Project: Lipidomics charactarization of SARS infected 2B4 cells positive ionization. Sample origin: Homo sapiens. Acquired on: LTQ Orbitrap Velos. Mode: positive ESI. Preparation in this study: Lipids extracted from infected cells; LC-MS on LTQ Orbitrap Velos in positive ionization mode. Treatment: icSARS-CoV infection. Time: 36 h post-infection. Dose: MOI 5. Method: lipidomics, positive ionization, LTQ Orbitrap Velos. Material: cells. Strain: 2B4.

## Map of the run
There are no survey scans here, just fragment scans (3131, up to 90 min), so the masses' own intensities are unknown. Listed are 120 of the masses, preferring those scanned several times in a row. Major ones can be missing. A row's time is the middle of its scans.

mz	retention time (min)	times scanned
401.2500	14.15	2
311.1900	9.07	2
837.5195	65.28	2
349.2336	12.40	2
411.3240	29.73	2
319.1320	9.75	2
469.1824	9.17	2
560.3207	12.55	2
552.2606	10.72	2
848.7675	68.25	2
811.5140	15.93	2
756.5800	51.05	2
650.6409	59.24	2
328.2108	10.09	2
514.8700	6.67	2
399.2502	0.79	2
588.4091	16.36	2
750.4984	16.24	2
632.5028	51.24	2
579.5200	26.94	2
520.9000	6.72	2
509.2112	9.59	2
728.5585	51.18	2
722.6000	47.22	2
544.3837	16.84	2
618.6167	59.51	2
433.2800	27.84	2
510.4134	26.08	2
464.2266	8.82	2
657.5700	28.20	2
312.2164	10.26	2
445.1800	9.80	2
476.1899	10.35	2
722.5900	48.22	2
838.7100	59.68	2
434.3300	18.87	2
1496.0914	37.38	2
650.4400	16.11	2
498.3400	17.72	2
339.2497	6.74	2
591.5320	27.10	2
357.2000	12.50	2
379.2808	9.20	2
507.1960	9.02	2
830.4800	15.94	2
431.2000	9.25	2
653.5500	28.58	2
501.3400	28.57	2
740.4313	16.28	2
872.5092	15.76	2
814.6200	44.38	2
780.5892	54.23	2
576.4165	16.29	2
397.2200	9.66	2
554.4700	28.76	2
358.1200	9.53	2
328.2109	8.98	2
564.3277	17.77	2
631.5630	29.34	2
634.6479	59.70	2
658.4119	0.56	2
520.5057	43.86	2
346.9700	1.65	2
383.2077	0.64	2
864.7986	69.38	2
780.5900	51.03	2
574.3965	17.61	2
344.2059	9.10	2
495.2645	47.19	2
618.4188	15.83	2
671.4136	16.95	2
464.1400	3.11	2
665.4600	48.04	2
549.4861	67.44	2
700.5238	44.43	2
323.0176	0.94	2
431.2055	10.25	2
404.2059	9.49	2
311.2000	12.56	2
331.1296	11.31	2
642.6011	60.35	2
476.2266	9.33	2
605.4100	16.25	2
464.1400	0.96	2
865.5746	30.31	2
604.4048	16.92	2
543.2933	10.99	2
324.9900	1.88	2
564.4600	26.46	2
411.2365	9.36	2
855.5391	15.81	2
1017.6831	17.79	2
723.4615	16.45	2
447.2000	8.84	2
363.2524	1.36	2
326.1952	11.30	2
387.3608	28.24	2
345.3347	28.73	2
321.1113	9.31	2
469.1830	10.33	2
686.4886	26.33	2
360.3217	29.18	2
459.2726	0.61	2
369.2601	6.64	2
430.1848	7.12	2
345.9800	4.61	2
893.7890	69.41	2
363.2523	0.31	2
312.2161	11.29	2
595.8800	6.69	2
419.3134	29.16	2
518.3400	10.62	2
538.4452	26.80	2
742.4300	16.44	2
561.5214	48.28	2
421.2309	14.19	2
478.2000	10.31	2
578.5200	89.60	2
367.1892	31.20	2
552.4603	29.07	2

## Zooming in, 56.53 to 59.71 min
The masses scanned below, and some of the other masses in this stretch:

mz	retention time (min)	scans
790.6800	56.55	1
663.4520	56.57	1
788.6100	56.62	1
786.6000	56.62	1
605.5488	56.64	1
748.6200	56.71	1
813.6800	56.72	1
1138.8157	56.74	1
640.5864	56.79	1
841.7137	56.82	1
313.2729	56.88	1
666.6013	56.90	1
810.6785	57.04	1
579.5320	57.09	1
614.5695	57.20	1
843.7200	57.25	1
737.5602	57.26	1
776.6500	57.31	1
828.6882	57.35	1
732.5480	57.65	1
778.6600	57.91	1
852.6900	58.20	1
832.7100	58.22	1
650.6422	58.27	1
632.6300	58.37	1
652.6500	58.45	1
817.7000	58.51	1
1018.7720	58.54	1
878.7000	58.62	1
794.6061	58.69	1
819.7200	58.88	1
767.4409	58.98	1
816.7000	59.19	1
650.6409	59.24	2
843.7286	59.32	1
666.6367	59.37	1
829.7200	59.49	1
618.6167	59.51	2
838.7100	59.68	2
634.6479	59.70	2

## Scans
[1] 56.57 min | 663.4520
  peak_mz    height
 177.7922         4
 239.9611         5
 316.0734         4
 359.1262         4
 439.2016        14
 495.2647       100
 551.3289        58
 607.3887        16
[M+H]+ of C42H63O4P; probably Tris(2,4-di-tert-butylphenyl)phosphate, CC(C)(C)c1ccc(OP(=O)(Oc2ccc(C(C)(C)C)cc2C(C)(C)C)Oc2ccc(C(C)(C)C)cc2C(C)(C)C)c(C(C)(C)C)c1 or a near isomer. Estimated probability 0.75. Likely class: Organic phosphoric acids and derivatives.
Fragment ions:
- 439.2016: C26H32O4P+
- 495.2647: C30H40O4P+
- 551.3289: C34H48O4P+
- 607.3887: C38H56O4P+ loss of C4H8
Structure candidates for C42H63O4P [M+H]+, most likely first:
- Tris(2,4-di-tert-butylphenyl)phosphate, CC(C)(C)c1ccc(OP(=O)(Oc2ccc(C(C)(C)C)cc2C(C)(C)C)Oc2ccc(C(C)(C)C)cc2C(C)(C)C)c(C(C)(C)C)c1 (40%)
- tris(3,5-ditert-butylphenyl) phosphate, CC(C)(C)c1cc(OP(=O)(Oc2cc(C(C)(C)C)cc(C(C)(C)C)c2)Oc2cc(C(C)(C)C)cc(C(C)(C)C)c2)cc(C(C)(C)C)c1 (4%)
- other (56%)

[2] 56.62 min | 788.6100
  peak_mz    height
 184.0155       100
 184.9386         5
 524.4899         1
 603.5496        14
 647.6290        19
Tentatively the lipid PC 36:1 (C44H86NO8P, [M+H]+). A better scan would help confirm this. Estimated probability 0.55.
Fragment ions:
- 184.0155: C7H7NO3P+
- 647.6290: C43H83O3+

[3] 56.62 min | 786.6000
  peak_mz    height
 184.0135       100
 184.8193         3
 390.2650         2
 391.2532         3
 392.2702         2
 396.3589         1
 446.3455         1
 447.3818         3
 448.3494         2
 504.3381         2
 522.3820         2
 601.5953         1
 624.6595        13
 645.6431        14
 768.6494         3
Ion formula probably C44H85NO8P+. A better scan would help confirm this. Estimated probability 0.59.

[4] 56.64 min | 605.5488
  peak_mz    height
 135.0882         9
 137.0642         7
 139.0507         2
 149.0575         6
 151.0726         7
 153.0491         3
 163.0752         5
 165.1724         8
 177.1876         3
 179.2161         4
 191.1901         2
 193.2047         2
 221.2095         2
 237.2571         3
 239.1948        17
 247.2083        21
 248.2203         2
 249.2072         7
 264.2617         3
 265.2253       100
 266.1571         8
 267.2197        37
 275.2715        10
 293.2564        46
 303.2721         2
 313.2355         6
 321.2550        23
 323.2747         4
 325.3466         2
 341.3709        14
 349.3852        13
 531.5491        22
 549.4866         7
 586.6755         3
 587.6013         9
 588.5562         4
Ion formula probably C39H73O4+. A better scan would help confirm this.

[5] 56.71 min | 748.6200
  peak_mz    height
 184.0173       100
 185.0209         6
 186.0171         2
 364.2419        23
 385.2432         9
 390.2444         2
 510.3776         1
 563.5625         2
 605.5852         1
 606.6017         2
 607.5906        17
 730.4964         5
Ion formula probably C42H87NO7P+. A better scan would help confirm this.

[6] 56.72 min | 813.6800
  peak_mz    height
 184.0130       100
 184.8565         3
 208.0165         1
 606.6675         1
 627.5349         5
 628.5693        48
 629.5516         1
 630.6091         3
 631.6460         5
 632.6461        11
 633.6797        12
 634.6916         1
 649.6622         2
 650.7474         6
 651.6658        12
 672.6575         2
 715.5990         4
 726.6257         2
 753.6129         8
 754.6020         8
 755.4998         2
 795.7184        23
C47H94N2O6P+; most likely C47H93N2O6P as [M+H]+. No structure assigned. Estimated probability 0.78. Likely class: Sphingolipids. A better scan would help confirm this.
Fragment ions:
- 631.6460: C42H83N2O+
- 753.6129: C45H86O6P+ loss of C2H8N2

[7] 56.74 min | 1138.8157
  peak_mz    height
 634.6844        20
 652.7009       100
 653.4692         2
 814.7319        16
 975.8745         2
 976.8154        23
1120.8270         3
Ion formula probably C60H116NO18+. A better scan would help confirm this.

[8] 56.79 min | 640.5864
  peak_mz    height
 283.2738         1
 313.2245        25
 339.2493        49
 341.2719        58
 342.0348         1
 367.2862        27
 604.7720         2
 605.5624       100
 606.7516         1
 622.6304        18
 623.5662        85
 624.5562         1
Composition C39H78NO5+; not identified further. A better scan would help confirm this. Much of the strong signal is not assigned to this ion.

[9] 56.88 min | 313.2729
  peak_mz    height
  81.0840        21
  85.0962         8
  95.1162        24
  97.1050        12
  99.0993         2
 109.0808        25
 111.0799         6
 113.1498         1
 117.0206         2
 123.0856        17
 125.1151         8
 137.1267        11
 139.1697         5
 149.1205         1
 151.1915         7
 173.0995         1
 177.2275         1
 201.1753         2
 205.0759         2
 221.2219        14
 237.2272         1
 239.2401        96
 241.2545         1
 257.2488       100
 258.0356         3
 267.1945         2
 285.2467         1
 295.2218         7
Ion formula probably C19H37O3+. Much of the strong signal is not assigned to this ion.

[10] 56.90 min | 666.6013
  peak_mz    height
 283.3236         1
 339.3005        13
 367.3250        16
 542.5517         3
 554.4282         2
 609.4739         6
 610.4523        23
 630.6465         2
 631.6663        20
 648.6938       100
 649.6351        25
Likely inorganic or metal-containing ion. Estimated probability 0.80.

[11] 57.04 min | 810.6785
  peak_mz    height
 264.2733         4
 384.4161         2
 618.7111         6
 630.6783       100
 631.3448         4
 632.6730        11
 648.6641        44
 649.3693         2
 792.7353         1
Ion formula probably C48H92NO8+. A better scan would help confirm this.

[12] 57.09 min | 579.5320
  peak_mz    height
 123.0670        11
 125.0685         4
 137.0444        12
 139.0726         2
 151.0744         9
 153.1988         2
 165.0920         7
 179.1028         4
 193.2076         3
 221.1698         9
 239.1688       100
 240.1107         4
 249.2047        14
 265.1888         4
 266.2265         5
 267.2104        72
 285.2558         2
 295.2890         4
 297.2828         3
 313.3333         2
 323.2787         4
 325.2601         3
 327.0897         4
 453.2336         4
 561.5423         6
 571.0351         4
Composition C37H71O4+; not identified further. A better scan would help confirm this.

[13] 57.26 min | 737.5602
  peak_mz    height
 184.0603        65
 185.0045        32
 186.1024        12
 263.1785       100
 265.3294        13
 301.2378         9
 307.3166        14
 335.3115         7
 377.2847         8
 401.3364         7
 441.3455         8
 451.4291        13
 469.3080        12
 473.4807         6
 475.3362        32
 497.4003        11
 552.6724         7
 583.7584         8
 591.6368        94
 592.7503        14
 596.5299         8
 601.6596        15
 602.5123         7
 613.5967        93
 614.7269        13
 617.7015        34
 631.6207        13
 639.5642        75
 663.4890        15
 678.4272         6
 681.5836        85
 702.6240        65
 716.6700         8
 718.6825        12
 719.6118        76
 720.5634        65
Ion formula probably C42H78N2O6P+. A better scan would help confirm this.

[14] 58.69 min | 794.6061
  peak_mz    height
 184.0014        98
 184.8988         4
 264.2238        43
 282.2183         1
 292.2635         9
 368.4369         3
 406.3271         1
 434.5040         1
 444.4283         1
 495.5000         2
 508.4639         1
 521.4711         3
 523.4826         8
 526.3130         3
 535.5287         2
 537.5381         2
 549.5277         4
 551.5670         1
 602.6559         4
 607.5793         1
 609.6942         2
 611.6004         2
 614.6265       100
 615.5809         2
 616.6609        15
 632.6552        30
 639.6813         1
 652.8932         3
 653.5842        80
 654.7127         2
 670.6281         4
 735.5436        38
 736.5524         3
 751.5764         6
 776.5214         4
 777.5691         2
Ion formula probably C46H85NO7P+. A better scan would help confirm this.

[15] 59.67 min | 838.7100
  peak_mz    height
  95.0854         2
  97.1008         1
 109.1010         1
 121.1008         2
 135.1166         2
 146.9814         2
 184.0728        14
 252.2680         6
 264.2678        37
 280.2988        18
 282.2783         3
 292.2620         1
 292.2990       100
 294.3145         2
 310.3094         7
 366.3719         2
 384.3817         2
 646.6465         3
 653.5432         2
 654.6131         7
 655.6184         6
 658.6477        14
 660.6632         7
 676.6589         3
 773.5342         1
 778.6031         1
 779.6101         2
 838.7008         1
Level 3: HexCer 44:2;O2 | C50H95NO8 | [M+H]+. Only the total of carbons and double bonds is known.
Fragment ions:
- 252.2680: C17H34N+
- 264.2678: C18H34N+
- 280.2988: C19H38N+
- 292.2990: C20H38N+
- 310.3094: C20H40NO+
- 658.6477: C44H84NO2+
- 660.6632: C44H86NO2+

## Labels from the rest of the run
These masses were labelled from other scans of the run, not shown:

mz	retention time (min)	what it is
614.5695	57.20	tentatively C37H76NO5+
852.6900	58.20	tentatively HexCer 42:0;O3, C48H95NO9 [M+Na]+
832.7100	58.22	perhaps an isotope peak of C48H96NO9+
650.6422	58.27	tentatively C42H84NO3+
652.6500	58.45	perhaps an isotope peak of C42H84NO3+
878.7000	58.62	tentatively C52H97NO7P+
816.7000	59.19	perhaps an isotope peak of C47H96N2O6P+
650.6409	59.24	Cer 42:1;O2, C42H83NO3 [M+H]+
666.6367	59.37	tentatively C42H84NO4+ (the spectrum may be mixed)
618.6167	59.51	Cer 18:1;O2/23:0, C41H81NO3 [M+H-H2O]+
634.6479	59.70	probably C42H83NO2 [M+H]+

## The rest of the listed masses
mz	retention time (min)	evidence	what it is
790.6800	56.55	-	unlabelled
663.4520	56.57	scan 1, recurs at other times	likely Tris(2,4-di-tert-butylphenyl)phosphate or an isomer, C42H63O4P [M+H]+, usually a lab contaminant (perhaps background, or a peak's tail)
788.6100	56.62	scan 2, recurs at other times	tentatively PC 36:1, C44H86NO8P [M+H]+ (perhaps background, or a peak's tail)
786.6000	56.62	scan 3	tentatively C44H85NO8P+
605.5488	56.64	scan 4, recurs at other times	tentatively C39H73O4+ (perhaps background, or a peak's tail)
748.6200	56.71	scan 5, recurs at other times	tentatively C42H87NO7P+ (perhaps background, or a peak's tail)
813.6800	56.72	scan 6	probably C47H93N2O6P [M+H]+
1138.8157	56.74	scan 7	tentatively C60H116NO18+
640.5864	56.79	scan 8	probably C39H78NO5+ (the spectrum may be mixed)
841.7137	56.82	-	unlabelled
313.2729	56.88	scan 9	tentatively C19H37O3+ (the spectrum may be mixed)
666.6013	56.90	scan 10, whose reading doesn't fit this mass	unlabelled
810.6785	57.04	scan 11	tentatively C48H92NO8+
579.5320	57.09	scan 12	probably C37H71O4+
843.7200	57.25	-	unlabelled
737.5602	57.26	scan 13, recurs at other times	tentatively C42H78N2O6P+ (perhaps background, or a peak's tail)
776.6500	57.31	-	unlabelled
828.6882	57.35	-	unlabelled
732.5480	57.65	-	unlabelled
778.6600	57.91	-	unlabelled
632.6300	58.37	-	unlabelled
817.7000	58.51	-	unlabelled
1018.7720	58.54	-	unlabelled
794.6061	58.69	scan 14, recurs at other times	tentatively C46H85NO7P+ (perhaps background, or a peak's tail)
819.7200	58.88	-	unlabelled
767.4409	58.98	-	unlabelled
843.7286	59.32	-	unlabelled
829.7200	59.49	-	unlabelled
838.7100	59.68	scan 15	HexCer 44:2;O2, C50H95NO8 [M+H]+